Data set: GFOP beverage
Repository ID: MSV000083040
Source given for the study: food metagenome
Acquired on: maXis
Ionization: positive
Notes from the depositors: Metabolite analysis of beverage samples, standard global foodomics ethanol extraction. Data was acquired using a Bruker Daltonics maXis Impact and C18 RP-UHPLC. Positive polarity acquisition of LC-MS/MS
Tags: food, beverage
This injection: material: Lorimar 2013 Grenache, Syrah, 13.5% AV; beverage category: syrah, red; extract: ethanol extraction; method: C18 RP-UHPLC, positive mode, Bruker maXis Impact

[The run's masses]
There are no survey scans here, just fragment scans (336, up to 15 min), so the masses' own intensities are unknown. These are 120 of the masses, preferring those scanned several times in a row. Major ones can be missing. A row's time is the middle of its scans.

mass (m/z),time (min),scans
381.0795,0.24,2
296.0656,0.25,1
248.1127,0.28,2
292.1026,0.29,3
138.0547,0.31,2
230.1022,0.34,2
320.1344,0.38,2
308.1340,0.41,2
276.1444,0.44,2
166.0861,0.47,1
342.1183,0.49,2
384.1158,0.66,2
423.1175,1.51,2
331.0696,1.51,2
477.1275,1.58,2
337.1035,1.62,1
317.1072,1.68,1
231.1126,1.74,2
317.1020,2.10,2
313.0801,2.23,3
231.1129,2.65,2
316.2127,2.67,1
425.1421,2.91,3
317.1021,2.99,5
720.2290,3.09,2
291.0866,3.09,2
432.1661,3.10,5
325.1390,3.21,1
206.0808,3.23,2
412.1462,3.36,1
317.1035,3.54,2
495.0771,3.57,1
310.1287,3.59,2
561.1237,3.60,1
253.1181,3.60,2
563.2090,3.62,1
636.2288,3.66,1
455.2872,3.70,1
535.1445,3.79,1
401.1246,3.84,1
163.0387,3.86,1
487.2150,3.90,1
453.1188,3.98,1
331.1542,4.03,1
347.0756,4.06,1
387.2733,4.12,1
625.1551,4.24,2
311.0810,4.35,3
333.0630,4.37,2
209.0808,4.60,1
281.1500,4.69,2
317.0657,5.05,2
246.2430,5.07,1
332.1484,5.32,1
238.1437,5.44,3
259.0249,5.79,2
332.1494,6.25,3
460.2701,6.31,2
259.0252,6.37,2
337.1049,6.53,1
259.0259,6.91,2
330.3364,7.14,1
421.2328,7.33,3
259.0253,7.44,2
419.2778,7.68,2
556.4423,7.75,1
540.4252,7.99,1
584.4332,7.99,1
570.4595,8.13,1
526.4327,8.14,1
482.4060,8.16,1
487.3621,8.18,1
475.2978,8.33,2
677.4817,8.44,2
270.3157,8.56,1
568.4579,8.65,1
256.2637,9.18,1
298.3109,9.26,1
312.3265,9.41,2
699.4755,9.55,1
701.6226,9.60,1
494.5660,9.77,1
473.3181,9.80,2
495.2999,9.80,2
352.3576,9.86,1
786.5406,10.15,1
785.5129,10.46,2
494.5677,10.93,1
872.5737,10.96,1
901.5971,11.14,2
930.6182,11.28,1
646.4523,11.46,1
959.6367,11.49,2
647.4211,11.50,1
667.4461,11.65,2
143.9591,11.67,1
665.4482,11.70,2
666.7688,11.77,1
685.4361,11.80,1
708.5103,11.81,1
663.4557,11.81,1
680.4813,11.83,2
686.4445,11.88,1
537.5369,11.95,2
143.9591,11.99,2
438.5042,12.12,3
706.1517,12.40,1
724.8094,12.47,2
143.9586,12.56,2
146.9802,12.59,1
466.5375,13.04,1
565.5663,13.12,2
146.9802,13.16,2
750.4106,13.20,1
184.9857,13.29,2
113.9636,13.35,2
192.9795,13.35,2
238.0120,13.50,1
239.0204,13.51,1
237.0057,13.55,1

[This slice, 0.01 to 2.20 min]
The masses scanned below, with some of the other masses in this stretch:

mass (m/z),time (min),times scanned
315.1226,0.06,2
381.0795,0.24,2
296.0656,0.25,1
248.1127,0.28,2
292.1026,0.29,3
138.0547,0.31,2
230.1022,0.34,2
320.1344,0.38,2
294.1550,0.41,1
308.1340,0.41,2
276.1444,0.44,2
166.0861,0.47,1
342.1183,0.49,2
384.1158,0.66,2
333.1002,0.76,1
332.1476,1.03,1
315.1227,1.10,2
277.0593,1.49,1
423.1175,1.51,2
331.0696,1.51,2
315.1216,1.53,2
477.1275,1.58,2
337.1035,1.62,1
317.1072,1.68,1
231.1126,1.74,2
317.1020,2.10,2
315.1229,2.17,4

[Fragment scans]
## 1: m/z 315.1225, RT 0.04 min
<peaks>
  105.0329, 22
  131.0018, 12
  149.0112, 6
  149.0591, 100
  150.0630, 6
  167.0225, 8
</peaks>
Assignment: Assigned ions: 149.0591 C9H9O2+, 105.0329 C7H5O+. [M+H]+ of C18H18O5: Diethylene glycol dibenzoate, O=C(OCCOCCOC(=O)c1ccccc1)c1ccccc1, or an isomer much like it. Confidence 0.94.
Chance of each structure for C18H18O5 [M+H]+:
0.41 Diethylene glycol dibenzoate, O=C(OCCOCCOC(=O)c1ccccc1)c1ccccc1
0.59 something else

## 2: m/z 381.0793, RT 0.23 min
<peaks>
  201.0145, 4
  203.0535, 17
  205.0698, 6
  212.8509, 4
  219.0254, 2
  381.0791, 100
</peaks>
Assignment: Fragment formulas: 205.0698 C8H13O6+, 201.0145 C9H6NaO4+. Composition C15H18NaO10+; not identified further. Confidence 0.98.

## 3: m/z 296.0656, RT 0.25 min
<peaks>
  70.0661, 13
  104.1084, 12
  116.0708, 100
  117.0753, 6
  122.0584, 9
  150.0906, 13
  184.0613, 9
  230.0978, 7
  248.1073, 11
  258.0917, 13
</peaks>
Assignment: Fragments with one fitting formula: 116.0708 C5H10NO2+, 70.0661 C4H8N+. Formula candidates: C11H16NNaO5P+, score 0.18.

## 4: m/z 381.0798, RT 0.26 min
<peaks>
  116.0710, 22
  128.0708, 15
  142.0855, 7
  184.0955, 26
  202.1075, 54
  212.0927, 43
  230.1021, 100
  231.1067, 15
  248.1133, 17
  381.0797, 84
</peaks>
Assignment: Composition C15H18NaO10+; not identified further. This scan alone may not settle the call. Some main peaks are unassigned, so the spectrum may be mixed.

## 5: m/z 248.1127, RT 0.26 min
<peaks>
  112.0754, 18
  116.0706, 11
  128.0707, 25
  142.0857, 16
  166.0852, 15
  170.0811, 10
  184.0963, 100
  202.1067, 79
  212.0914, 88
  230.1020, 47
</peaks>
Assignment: Composition C10H18NO6+; not identified further. Confidence 1.00.

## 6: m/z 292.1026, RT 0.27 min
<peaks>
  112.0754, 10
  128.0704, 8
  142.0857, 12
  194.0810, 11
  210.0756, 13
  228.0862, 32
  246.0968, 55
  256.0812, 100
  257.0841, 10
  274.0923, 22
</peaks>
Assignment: Composition C11H18NO8+; not identified further. Confidence 1.00. Likely class: Carboxylic acids and derivatives.

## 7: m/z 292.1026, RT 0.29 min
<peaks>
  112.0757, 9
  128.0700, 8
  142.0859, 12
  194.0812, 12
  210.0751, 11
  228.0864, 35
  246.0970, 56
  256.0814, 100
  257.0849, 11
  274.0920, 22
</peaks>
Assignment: Peaks explained: 256.0814 C11H14NO6+, 246.0970 C10H16NO6+, 228.0864 C10H14NO5+. Composition C11H18NO8+; not identified further. Confidence 1.00. Likely class: Carboxylic acids and derivatives.

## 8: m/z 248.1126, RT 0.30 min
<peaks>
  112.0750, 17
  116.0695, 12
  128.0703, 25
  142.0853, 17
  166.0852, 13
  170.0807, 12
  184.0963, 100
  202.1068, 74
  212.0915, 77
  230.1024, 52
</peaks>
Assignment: Composition C10H18NO6+; not identified further. Confidence 1.00.

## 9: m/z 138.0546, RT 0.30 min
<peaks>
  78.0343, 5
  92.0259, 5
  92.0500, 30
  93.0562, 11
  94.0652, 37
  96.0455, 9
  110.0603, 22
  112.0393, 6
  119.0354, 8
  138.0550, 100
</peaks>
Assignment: Peaks explained: 112.0393 C5H6NO2+, 110.0603 C6H8NO+, 94.0652 C6H8N+, 92.0500 C6H6N+, 78.0343 C5H4N+. Composition C7H8NO2+; not identified further. Confidence 1.00.

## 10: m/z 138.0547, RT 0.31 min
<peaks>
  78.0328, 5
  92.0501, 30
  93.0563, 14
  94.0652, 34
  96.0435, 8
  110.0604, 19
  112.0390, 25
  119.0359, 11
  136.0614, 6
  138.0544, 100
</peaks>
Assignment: Fragment formulas: 112.0390 C5H6NO2+, 110.0604 C6H8NO+, 94.0652 C6H8N+, 92.0501 C6H6N+. Composition C7H8NO2+; not identified further. Confidence 1.00. Likely class: Pyridines and derivatives.

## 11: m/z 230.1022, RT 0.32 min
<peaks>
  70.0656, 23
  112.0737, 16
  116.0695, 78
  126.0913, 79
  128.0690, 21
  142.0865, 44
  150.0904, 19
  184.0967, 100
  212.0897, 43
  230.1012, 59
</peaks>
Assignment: Fragments: 184.0967 C9H14NO3+, 142.0865 C7H12NO2+, 126.0913 C7H12NO+, 116.0695 C5H10NO2+. Composition C10H16NO5+; not identified further. Confidence 0.99. Likely class: Carboxylic acids and derivatives.

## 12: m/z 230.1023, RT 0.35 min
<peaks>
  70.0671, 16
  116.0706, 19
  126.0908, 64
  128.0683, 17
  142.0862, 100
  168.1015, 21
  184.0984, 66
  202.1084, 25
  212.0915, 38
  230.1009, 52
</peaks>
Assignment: Composition C10H16NO5+; not identified further. Confidence 1.00. Likely class: Carboxylic acids and derivatives.

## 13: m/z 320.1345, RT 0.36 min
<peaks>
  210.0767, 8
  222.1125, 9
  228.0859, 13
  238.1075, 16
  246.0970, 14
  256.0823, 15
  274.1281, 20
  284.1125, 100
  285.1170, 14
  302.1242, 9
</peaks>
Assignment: Assigned product ions: 284.1125 C13H18NO6+, 274.1281 C12H20NO6+, 256.0823 C11H14NO6+, 238.1075 C12H16NO4+. Composition C13H22NO8+; not identified further. Confidence 1.00. Likely class: Carboxylic acids and derivatives.

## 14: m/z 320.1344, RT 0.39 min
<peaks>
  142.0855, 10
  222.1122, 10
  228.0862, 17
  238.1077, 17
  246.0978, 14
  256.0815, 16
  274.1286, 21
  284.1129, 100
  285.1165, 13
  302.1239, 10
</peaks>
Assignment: Composition C13H22NO8+; not identified further. Confidence 1.00. Likely class: Carboxylic acids and derivatives.

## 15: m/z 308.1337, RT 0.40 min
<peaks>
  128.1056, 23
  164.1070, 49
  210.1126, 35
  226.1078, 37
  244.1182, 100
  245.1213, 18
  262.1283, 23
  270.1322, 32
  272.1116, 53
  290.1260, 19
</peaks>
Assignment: C12H22NO8+; most likely C12H21NO8 as [M+H]+. No structure assigned. Confidence 0.95. Likely class: Carboxylic acids and derivatives.
Chance of each structure for C12H21NO8 [M+H]+:
0.17 CC(C)CC(NC(=O)C1OC(O)C(O)C(O)C1O)C(=O)O (in silico)
0.04 CC(C)CC(NC(=O)C(O)C(O)C(O)C(O)C=O)C(=O)O (in silico)
0.79 something else

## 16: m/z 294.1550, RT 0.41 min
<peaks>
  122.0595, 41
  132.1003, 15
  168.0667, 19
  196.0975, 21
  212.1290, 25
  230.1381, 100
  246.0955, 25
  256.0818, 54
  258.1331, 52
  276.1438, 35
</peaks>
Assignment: C12H24NO7+; most likely C12H23NO7 as [M+H]+. No structure assigned. Confidence 0.98. Likely class: Carboxylic acids and derivatives.

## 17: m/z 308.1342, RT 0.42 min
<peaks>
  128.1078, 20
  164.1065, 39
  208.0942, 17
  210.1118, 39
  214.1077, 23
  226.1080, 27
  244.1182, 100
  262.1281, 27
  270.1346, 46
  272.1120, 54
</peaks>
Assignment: Peaks explained: 272.1120 C12H18NO6+, 244.1182 C11H18NO5+. C12H22NO8+; most likely C12H21NO8 as [M+H]+. No structure assigned. Confidence 0.94. Likely class: Carboxylic acids and derivatives.
Chance of each structure for C12H21NO8 [M+H]+:
0.17 CC(C)CC(NC(=O)C1OC(O)C(O)C(O)C1O)C(=O)O (in silico)
0.04 CC(C)CC(NC(=O)C(O)C(O)C(O)C(O)C=O)C(=O)O (in silico)
0.79 something else

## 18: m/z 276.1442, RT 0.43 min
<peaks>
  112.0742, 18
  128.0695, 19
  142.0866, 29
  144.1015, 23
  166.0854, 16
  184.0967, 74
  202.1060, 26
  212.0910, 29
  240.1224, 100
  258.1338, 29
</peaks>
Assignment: Comes out with scan 16, and the two masses fit one molecule, C12H23NO7, as [M+H]+ there and [M+H-H2O]+ here. The ion is then C12H22NO6+.

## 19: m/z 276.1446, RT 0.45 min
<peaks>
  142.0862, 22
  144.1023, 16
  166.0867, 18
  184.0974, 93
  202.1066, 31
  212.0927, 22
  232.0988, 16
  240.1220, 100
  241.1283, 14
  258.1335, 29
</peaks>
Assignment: Appears at about the same time as scan 16, and the two masses fit one molecule, C12H23NO7, as [M+H]+ there and [M+H-H2O]+ here. That would make the ion C12H22NO6+.

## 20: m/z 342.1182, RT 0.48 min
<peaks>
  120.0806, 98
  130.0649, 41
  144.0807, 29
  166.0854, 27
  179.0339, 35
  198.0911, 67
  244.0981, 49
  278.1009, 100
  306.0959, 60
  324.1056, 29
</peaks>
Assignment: Peaks explained: 278.1009 C14H16NO5+, 120.0806 C8H10N+. C15H20NO8+; most likely C15H19NO8 as [M+H]+. No structure assigned. Confidence 0.97. Likely class: Carboxylic acids and derivatives.
Chance of each structure for C15H19NO8 [M+H]+:
0.13 O=C(O)C(Cc1ccccc1)NCC(=O)C(O)C(O)C(O)C(=O)O
0.11 O=C(O)C(Cc1ccccc1)NC(=O)C1OC(O)C(O)C(O)C1O (in silico)
0.76 something else

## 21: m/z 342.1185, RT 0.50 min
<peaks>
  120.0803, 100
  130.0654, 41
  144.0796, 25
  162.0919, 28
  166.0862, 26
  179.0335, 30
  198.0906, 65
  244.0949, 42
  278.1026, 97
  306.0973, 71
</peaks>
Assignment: Assigned ions: 306.0973 C15H16NO6+, 278.1026 C14H16NO5+, 198.0906 C13H12NO+, 120.0803 C8H10N+. Composition C15H20NO8+; not identified further. Confidence 1.00. Likely class: Carboxylic acids and derivatives.

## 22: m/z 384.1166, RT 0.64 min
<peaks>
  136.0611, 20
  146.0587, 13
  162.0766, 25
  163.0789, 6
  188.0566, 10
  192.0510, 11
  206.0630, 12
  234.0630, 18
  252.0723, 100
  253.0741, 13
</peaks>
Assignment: [M+H]+ of S-N6-succinyladenosine (C14H17N5O8); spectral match. O=C(O)CC(Nc1ncnc2c1ncn2C1OC(CO)C(O)C1O)C(=O)O

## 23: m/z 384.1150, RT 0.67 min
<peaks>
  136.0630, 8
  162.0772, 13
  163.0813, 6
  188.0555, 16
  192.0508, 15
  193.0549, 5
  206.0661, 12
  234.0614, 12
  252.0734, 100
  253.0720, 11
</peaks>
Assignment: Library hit: S-N6-succinyladenosine; C14H17N5O8; [M+H]+; OC(=O)C(CC(=O)O)Nc1ncnc2c1ncn2C1OC(CO)C(O)C1O. Compound class: Nucleosides, nucleotides, and analogues > Purine nucleosides.

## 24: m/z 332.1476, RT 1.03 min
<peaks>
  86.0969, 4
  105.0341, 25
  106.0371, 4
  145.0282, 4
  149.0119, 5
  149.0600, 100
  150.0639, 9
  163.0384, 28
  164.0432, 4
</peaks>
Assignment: Likely Diethylene glycol dibenzoate, O=C(OCCOCCOC(=O)c1ccccc1)c1ccccc1 or a close isomer (C18H18O5, [M+NH4]+). Confidence 0.86. Likely class: Benzene and substituted derivatives.
Chance of each structure for C18H18O5 [M+NH4]+:
0.47 Diethylene glycol dibenzoate, O=C(OCCOCCOC(=O)c1ccccc1)c1ccccc1
0.53 something else

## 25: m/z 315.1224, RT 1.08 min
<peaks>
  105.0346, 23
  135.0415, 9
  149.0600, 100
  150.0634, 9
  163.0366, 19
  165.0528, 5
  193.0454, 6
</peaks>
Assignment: [M+H]+ of C18H18O5, probably Diethylene glycol dibenzoate, O=C(OCCOCCOC(=O)c1ccccc1)c1ccccc1. This scan alone may not settle the call. Confidence 0.77.
Chance of each structure for C18H18O5 [M+H]+:
0.77 Diethylene glycol dibenzoate, O=C(OCCOCCOC(=O)c1ccccc1)c1ccccc1
0.23 something else

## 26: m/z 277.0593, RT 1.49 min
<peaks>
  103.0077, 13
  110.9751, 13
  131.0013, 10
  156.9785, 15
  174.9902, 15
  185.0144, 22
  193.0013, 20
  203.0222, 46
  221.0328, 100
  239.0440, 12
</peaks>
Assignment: Reads as metal adduct ion. Confidence 0.82.

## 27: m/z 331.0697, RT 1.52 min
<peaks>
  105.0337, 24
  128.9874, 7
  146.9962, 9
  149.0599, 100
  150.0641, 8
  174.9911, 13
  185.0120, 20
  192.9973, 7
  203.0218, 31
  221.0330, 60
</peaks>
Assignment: Likely calcium adduct ion: CaC12H19O8+. Confidence 0.59.

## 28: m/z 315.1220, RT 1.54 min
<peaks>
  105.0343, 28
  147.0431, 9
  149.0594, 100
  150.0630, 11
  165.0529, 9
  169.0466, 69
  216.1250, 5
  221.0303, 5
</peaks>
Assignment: [M+H]+ of C18H18O5, probably Diethylene glycol dibenzoate, O=C(OCCOCCOC(=O)c1ccccc1)c1ccccc1. This scan alone may not settle the call. Confidence 0.77.
Chance of each structure for C18H18O5 [M+H]+:
0.77 Diethylene glycol dibenzoate, O=C(OCCOCCOC(=O)c1ccccc1)c1ccccc1
0.23 something else

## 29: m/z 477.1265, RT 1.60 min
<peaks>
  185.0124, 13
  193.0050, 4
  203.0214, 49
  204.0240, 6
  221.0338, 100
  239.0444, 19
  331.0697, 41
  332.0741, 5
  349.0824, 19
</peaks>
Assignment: Reads as metal adduct ion. This scan alone may not settle the call. Confidence 0.70.

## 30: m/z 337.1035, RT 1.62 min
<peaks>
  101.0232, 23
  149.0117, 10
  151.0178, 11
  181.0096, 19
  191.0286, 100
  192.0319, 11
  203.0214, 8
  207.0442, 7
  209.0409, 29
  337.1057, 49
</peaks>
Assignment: Best ion formula, uncertain: C18H18NaO5+. This ion alone may not settle the call.

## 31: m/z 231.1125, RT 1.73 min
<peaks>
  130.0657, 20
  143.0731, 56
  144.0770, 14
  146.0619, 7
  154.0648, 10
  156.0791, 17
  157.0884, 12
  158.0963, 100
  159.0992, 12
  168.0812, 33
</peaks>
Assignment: Fragments: 168.0812 C12H10N+, 158.0963 C11H12N+. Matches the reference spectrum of Tetrahydroharman-3-carboxylic acid. Formula C13H14N2O2, ion [M+H]+, structure CC1NC(C(=O)O)Cc2c1[nH]c1ccccc21.

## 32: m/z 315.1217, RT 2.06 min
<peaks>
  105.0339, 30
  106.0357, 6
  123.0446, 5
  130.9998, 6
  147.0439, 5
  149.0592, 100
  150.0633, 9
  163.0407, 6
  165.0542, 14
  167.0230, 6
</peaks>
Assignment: Likely Diethylene glycol dibenzoate, O=C(OCCOCCOC(=O)c1ccccc1)c1ccccc1 or a close isomer (C18H18O5, [M+H]+). Confidence 0.85.
Chance of each structure for C18H18O5 [M+H]+:
0.40 Diethylene glycol dibenzoate, O=C(OCCOCCOC(=O)c1ccccc1)c1ccccc1
0.60 something else

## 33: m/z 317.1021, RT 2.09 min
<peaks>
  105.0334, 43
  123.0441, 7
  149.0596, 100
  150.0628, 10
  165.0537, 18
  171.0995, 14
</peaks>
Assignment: Composition C17H17O6+; not identified further. Confidence 0.98.

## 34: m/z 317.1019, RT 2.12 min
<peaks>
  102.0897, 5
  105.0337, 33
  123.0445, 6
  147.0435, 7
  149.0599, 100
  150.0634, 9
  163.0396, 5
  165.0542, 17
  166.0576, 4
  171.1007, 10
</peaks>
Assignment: Composition C17H17O6+; not identified further. Confidence 0.98.

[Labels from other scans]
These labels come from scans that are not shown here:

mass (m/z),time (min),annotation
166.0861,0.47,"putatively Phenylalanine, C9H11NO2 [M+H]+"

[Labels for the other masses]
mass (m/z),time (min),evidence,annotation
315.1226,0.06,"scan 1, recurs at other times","Diethylene glycol dibenzoate or an isomer, C18H18O5 [M+H]+, usually a lab contaminant (perhaps background, or a peak's tail)"
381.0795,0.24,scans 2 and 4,C15H18NaO10+
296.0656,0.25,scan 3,not assigned
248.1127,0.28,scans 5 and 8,C10H18NO6+
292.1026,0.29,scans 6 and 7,C11H18NO8+
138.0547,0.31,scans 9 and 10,C7H8NO2+
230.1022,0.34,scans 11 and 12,C10H16NO5+
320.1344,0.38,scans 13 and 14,C13H22NO8+
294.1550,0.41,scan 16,probably C12H23NO7 [M+H]+
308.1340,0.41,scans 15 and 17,probably C12H21NO8 [M+H]+
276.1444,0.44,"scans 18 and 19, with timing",probably [M+H-H2O]+ of the molecule that gives 294.1550 (C12H23NO7)
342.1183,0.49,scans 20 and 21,probably C15H19NO8 [M+H]+
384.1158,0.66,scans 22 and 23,"putatively S-N6-succinyladenosine, C14H17N5O8 [M+H]+"
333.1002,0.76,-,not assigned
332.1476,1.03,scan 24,"likely Diethylene glycol dibenzoate or an isomer, C18H18O5 [M+NH4]+, usually a lab contaminant"
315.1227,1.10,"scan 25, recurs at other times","likely Diethylene glycol dibenzoate, C18H18O5 [M+H]+, usually a lab contaminant (perhaps background, or a peak's tail)"
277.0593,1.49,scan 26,probably a metal adduct ion
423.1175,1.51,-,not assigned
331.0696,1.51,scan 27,probably a calcium adduct ion
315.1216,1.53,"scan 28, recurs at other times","likely Diethylene glycol dibenzoate, C18H18O5 [M+H]+, usually a lab contaminant (perhaps background, or a peak's tail)"
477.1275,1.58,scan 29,probably a metal adduct ion
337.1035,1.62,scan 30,tentatively C18H18NaO5+
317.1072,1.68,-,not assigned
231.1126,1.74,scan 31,"putatively Tetrahydroharman-3-carboxylic acid, C13H14N2O2 [M+H]+"
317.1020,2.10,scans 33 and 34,C17H17O6+
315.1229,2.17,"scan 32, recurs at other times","likely Diethylene glycol dibenzoate or an isomer, C18H18O5 [M+H]+, usually a lab contaminant (perhaps background, or a peak's tail)"

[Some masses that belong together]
- At 0.41 min, 2 masses probably come from one molecule, C12H23NO7: 294.1550 [M+H]+ and 276.1444 [M+H-H2O]+.